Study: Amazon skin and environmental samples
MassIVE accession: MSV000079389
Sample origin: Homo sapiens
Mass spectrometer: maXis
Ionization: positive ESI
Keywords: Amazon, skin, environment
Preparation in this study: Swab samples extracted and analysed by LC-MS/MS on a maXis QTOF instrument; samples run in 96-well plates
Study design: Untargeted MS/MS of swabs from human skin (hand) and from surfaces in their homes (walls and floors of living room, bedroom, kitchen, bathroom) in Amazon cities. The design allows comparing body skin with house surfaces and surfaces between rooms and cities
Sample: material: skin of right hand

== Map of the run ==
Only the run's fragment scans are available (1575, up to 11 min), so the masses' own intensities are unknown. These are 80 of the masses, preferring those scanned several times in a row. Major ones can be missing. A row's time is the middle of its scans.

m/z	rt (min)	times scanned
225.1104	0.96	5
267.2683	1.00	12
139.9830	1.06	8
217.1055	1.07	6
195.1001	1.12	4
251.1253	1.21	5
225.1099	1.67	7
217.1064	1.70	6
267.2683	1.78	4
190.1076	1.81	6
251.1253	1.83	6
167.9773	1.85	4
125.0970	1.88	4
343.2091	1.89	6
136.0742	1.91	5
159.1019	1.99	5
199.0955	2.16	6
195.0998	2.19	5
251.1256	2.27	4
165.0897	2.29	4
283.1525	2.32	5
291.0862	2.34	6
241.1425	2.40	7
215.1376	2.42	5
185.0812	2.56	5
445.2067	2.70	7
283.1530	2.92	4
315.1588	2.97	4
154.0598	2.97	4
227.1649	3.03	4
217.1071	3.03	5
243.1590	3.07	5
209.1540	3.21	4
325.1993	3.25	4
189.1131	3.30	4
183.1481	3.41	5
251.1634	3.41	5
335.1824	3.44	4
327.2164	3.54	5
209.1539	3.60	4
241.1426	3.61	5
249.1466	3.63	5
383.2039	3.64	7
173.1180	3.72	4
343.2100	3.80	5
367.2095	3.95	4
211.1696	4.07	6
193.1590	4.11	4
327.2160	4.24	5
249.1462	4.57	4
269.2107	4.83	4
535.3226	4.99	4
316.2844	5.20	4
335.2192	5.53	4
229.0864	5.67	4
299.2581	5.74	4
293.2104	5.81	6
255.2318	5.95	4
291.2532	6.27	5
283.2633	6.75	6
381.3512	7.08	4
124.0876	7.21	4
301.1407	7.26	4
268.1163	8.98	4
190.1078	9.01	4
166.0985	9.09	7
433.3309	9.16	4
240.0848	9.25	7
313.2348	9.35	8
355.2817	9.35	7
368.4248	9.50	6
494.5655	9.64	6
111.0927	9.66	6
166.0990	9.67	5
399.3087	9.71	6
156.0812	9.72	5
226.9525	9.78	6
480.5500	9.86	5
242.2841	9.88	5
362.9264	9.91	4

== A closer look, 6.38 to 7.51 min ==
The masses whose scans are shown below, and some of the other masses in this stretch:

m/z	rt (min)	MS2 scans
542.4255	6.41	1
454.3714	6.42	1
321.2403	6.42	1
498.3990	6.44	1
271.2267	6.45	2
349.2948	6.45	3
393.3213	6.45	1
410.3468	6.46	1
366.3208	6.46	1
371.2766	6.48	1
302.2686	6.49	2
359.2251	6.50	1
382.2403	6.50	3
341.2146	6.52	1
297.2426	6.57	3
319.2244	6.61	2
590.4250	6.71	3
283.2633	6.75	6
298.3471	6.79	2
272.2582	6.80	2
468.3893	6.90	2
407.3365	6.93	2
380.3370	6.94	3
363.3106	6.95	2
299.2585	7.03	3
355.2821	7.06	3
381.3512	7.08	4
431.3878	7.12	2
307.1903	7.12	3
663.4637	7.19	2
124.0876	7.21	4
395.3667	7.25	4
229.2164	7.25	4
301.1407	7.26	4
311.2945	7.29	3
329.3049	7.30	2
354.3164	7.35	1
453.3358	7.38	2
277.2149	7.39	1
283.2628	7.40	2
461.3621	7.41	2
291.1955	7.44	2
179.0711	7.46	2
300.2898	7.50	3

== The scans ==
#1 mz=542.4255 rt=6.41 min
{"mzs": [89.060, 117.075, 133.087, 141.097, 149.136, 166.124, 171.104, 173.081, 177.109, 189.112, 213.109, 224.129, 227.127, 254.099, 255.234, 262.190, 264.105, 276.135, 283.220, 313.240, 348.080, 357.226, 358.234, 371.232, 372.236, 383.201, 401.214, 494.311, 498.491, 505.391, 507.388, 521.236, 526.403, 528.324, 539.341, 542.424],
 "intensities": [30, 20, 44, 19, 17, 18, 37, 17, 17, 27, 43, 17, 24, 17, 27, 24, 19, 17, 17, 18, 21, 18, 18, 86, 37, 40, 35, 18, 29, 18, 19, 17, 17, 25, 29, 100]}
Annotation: Ion formula probably C27H60NO9+. The call may need more than this one scan. Some main peaks are unassigned, so the spectrum may be mixed.

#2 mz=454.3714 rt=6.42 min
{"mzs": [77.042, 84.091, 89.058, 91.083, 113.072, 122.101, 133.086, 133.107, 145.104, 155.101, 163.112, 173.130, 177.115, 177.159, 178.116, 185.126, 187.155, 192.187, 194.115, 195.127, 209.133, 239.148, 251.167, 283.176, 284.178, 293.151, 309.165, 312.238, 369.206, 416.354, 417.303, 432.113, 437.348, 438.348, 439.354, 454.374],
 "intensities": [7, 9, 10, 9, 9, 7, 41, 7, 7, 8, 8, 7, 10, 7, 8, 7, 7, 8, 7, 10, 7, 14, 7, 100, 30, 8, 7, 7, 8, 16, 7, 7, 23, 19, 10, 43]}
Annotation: Fragments with one fitting formula: 133.086 C6H13O3+. Commonly read as 133.086 (polyethylene glycol unit), though other structures fit.

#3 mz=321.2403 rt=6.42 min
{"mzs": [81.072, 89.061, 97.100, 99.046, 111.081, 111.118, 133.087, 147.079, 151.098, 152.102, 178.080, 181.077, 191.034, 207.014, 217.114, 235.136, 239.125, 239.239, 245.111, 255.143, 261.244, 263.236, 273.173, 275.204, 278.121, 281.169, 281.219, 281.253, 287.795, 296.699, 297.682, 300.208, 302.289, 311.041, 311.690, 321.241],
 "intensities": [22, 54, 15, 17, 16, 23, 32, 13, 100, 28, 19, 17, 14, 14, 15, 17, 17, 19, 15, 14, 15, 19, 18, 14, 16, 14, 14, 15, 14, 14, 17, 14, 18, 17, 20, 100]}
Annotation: Fragments with one fitting formula: 111.081 C7H11O+, 97.100 C7H13+.

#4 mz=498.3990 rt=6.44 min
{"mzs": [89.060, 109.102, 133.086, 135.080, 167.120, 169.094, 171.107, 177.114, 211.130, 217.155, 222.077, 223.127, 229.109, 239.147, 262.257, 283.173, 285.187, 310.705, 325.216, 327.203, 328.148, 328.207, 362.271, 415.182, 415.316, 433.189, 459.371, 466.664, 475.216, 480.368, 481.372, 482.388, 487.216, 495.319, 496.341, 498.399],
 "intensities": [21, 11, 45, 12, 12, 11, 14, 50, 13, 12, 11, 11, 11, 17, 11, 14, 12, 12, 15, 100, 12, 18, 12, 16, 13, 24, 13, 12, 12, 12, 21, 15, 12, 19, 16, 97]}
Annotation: Ion formula probably C25H56NO8+. This scan alone may not settle the call.

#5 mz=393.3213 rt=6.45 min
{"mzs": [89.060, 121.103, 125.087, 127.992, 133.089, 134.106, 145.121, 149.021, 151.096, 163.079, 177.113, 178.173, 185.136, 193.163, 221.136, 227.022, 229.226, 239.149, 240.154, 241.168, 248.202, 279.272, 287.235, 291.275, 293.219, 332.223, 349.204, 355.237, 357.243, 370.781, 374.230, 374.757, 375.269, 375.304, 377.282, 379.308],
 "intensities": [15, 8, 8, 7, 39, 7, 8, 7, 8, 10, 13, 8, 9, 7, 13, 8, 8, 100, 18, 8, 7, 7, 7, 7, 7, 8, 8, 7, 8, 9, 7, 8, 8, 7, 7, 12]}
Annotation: Ion C21H45O6+, likely [M+H]+ of C21H44O6; structure open. This scan alone may not settle the call. Estimated probability 0.92.
Candidates for C21H44O6 [M+H]+, with the chance of each: 2-[2-[2-[2-(2-undecoxyethoxy)ethoxy]ethoxy]ethoxy]ethanol, CCCCCCCCCCCOCCOCCOCCOCCOCCO (16%); CCCCCCCCCC(C)OCCOCCOCCOCCOCCO (11%); none of these (73%)
Assigned peaks: 151.096 = C6H15O4+; 239.149 = C10H23O6+; 379.308 = C20H43O6+ loss of CH2

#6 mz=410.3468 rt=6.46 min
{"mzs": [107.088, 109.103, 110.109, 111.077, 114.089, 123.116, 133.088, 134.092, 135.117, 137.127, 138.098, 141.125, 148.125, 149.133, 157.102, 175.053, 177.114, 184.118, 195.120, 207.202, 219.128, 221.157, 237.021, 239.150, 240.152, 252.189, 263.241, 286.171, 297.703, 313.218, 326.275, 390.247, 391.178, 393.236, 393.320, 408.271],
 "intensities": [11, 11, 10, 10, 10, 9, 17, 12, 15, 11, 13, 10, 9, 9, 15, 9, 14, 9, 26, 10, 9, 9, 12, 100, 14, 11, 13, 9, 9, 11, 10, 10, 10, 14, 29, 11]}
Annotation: Elutes with scan 5, and together they fit one molecule, C21H44O6, as [M+H]+ there and [M+NH4]+ here. The ion is then C21H48NO6+.

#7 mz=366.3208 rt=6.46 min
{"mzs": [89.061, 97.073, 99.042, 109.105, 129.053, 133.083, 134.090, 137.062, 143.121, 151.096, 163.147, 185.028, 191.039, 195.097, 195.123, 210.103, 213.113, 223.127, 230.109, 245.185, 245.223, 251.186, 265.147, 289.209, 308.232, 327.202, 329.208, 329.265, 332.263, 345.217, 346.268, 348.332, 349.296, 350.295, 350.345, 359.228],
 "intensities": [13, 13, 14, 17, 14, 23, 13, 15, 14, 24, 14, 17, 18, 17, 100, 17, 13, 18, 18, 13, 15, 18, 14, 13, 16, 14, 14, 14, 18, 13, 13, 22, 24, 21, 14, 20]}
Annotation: Ion formula probably C19H44NO5+. This ion alone may not settle the call. Some main peaks are unassigned, so the spectrum may be mixed.

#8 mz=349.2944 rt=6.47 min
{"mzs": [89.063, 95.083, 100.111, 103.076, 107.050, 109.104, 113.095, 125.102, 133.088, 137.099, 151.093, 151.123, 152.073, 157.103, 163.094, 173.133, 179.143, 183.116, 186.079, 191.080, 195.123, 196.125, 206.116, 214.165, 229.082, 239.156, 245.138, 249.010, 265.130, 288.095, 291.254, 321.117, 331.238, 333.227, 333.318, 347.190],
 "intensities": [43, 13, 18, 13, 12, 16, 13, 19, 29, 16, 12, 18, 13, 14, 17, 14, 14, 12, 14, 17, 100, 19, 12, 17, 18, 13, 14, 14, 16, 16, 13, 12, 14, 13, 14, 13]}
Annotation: The ion is C19H41O5+. This scan alone may not settle the call. Some main peaks are unassigned, so the spectrum may be mixed.

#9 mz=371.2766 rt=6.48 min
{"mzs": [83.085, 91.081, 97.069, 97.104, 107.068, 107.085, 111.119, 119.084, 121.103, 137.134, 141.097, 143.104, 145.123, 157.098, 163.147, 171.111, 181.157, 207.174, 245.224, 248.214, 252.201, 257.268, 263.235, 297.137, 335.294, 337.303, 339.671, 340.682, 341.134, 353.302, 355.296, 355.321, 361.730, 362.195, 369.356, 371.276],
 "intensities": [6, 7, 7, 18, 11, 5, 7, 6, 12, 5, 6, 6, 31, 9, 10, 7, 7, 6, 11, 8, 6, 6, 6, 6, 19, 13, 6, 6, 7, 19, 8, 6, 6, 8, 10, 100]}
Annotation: Fragments with one fitting formula: 163.147 C12H19+, 83.085 C6H11+.

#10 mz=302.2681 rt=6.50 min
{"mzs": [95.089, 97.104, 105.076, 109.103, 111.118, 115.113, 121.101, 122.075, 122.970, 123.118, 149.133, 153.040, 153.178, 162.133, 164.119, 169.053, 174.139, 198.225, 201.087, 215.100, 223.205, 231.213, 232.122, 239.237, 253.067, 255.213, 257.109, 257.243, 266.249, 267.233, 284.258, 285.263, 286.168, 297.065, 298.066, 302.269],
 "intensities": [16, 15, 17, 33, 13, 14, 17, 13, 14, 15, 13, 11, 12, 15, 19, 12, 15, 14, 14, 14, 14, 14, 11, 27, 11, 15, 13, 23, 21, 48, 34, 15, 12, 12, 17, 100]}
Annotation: Ion formula probably C17H36NO3+.

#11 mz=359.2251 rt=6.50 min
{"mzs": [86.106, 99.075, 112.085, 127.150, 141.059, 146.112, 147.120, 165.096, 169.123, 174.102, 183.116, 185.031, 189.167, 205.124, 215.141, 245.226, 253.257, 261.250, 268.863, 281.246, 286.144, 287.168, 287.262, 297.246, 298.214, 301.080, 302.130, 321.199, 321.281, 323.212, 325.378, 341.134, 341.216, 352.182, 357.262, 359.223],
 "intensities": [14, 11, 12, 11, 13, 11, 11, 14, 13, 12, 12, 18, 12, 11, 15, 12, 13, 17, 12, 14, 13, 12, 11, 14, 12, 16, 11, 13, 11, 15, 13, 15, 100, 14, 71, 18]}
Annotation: Fragments with one fitting formula: 174.102 C10H12N3+, 169.123 C10H17O2+.

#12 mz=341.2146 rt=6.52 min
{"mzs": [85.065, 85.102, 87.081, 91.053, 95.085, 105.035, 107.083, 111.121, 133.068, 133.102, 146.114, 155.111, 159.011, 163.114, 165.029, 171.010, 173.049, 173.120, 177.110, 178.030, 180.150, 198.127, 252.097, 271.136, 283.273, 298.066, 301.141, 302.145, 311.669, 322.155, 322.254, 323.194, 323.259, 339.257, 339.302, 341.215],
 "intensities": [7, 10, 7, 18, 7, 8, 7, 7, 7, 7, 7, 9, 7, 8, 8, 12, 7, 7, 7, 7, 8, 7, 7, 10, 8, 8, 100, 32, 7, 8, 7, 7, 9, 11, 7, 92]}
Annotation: Fragments with one fitting formula: 133.102 C10H13+, 95.085 C7H11+, 87.081 C5H11O+, 85.102 C6H13+.

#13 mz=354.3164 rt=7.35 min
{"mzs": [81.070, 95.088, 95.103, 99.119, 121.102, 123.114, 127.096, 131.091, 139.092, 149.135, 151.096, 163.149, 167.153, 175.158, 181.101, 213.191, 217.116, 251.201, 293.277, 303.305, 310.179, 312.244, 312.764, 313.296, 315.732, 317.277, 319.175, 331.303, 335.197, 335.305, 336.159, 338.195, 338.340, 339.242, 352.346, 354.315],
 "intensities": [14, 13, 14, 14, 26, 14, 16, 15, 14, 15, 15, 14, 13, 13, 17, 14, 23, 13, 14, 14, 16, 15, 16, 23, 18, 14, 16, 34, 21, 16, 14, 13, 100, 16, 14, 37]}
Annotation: Fragments with one fitting formula: 163.149 C12H19+, 81.070 C6H9+.

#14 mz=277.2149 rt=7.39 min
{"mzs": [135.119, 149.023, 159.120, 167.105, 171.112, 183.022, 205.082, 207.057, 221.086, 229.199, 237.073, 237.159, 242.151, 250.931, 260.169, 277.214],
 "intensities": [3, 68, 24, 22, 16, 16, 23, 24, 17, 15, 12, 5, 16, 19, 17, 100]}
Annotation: The ion is C16H30NaO2+. This ion alone may not settle the call. Some main peaks are unassigned, so the spectrum may be mixed.

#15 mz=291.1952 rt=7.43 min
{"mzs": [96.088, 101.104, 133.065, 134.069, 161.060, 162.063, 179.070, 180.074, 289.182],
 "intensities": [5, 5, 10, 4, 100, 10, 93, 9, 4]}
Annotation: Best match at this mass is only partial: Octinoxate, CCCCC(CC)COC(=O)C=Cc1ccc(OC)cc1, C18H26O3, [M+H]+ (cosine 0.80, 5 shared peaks). Ranked ion formulas (unconfirmed): C18H27O3+ 0.49.

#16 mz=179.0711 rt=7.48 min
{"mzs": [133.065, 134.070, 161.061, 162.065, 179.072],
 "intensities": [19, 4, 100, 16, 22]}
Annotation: The ion is C10H11O3+. May be an in-source fragment.

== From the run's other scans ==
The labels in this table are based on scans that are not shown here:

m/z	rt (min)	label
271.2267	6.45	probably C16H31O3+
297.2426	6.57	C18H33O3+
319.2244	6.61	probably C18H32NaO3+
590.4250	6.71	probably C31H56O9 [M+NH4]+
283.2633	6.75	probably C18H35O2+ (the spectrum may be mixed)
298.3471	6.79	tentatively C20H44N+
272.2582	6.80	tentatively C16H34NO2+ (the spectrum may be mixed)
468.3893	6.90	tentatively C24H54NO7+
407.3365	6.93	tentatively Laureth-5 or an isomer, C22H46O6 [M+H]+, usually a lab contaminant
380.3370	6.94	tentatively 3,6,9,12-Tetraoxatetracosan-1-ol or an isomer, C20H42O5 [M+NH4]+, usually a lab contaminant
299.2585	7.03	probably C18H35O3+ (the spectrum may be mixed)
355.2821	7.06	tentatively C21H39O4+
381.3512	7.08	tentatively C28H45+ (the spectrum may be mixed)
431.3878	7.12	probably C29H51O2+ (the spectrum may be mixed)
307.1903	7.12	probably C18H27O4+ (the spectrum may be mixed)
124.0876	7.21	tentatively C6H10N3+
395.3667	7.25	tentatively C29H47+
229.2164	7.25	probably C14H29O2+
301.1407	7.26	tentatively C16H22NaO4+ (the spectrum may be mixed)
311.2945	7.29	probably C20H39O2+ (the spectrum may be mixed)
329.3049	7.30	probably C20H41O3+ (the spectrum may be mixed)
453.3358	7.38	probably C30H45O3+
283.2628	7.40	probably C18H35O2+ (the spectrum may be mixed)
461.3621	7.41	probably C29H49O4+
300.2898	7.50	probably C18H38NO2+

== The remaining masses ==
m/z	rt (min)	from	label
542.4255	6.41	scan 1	tentatively C27H60NO9+ (the spectrum may be mixed), in a PEG-type series, so probably a contaminant
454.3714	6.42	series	likely a PEG-type polymer or detergent, one of a series 44.026 Da apart in neutral mass
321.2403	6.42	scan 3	unknown
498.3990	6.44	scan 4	tentatively C25H56NO8+, in a PEG-type series, so probably a contaminant
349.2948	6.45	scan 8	probably C19H41O5+ (the spectrum may be mixed)
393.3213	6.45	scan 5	probably C21H44O6 [M+H]+
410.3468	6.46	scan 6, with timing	probably [M+NH4]+ of the molecule that gives 393.3213 (C21H44O6)
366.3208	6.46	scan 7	tentatively C19H44NO5+ (the spectrum may be mixed), in a PEG-type series, so probably a contaminant
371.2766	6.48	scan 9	unknown
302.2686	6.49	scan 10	tentatively C17H36NO3+
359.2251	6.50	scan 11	unknown
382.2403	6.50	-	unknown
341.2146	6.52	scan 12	unknown
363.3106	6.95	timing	probably [M+H]+ of the molecule that gives 380.3370 (tentatively 3,6,9,12-Tetraoxatetracosan-1-ol or an isomer), usually a lab contaminant
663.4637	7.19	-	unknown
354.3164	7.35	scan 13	unknown
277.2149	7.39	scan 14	probably C16H30NaO2+ (the spectrum may be mixed)
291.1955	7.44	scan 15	unknown
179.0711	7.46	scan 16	probably C10H11O3+

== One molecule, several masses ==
- At 6.45 min, 2 masses probably come from one molecule, C21H44O6: 393.3213 [M+H]+ and 410.3468 [M+NH4]+.
- At 6.94 min, 2 masses probably come from one molecule, tentatively 3,6,9,12-Tetraoxatetracosan-1-ol or an isomer (C20H42O5), usually a lab contaminant: 380.3370 [M+NH4]+ and 363.3106 [M+H]+.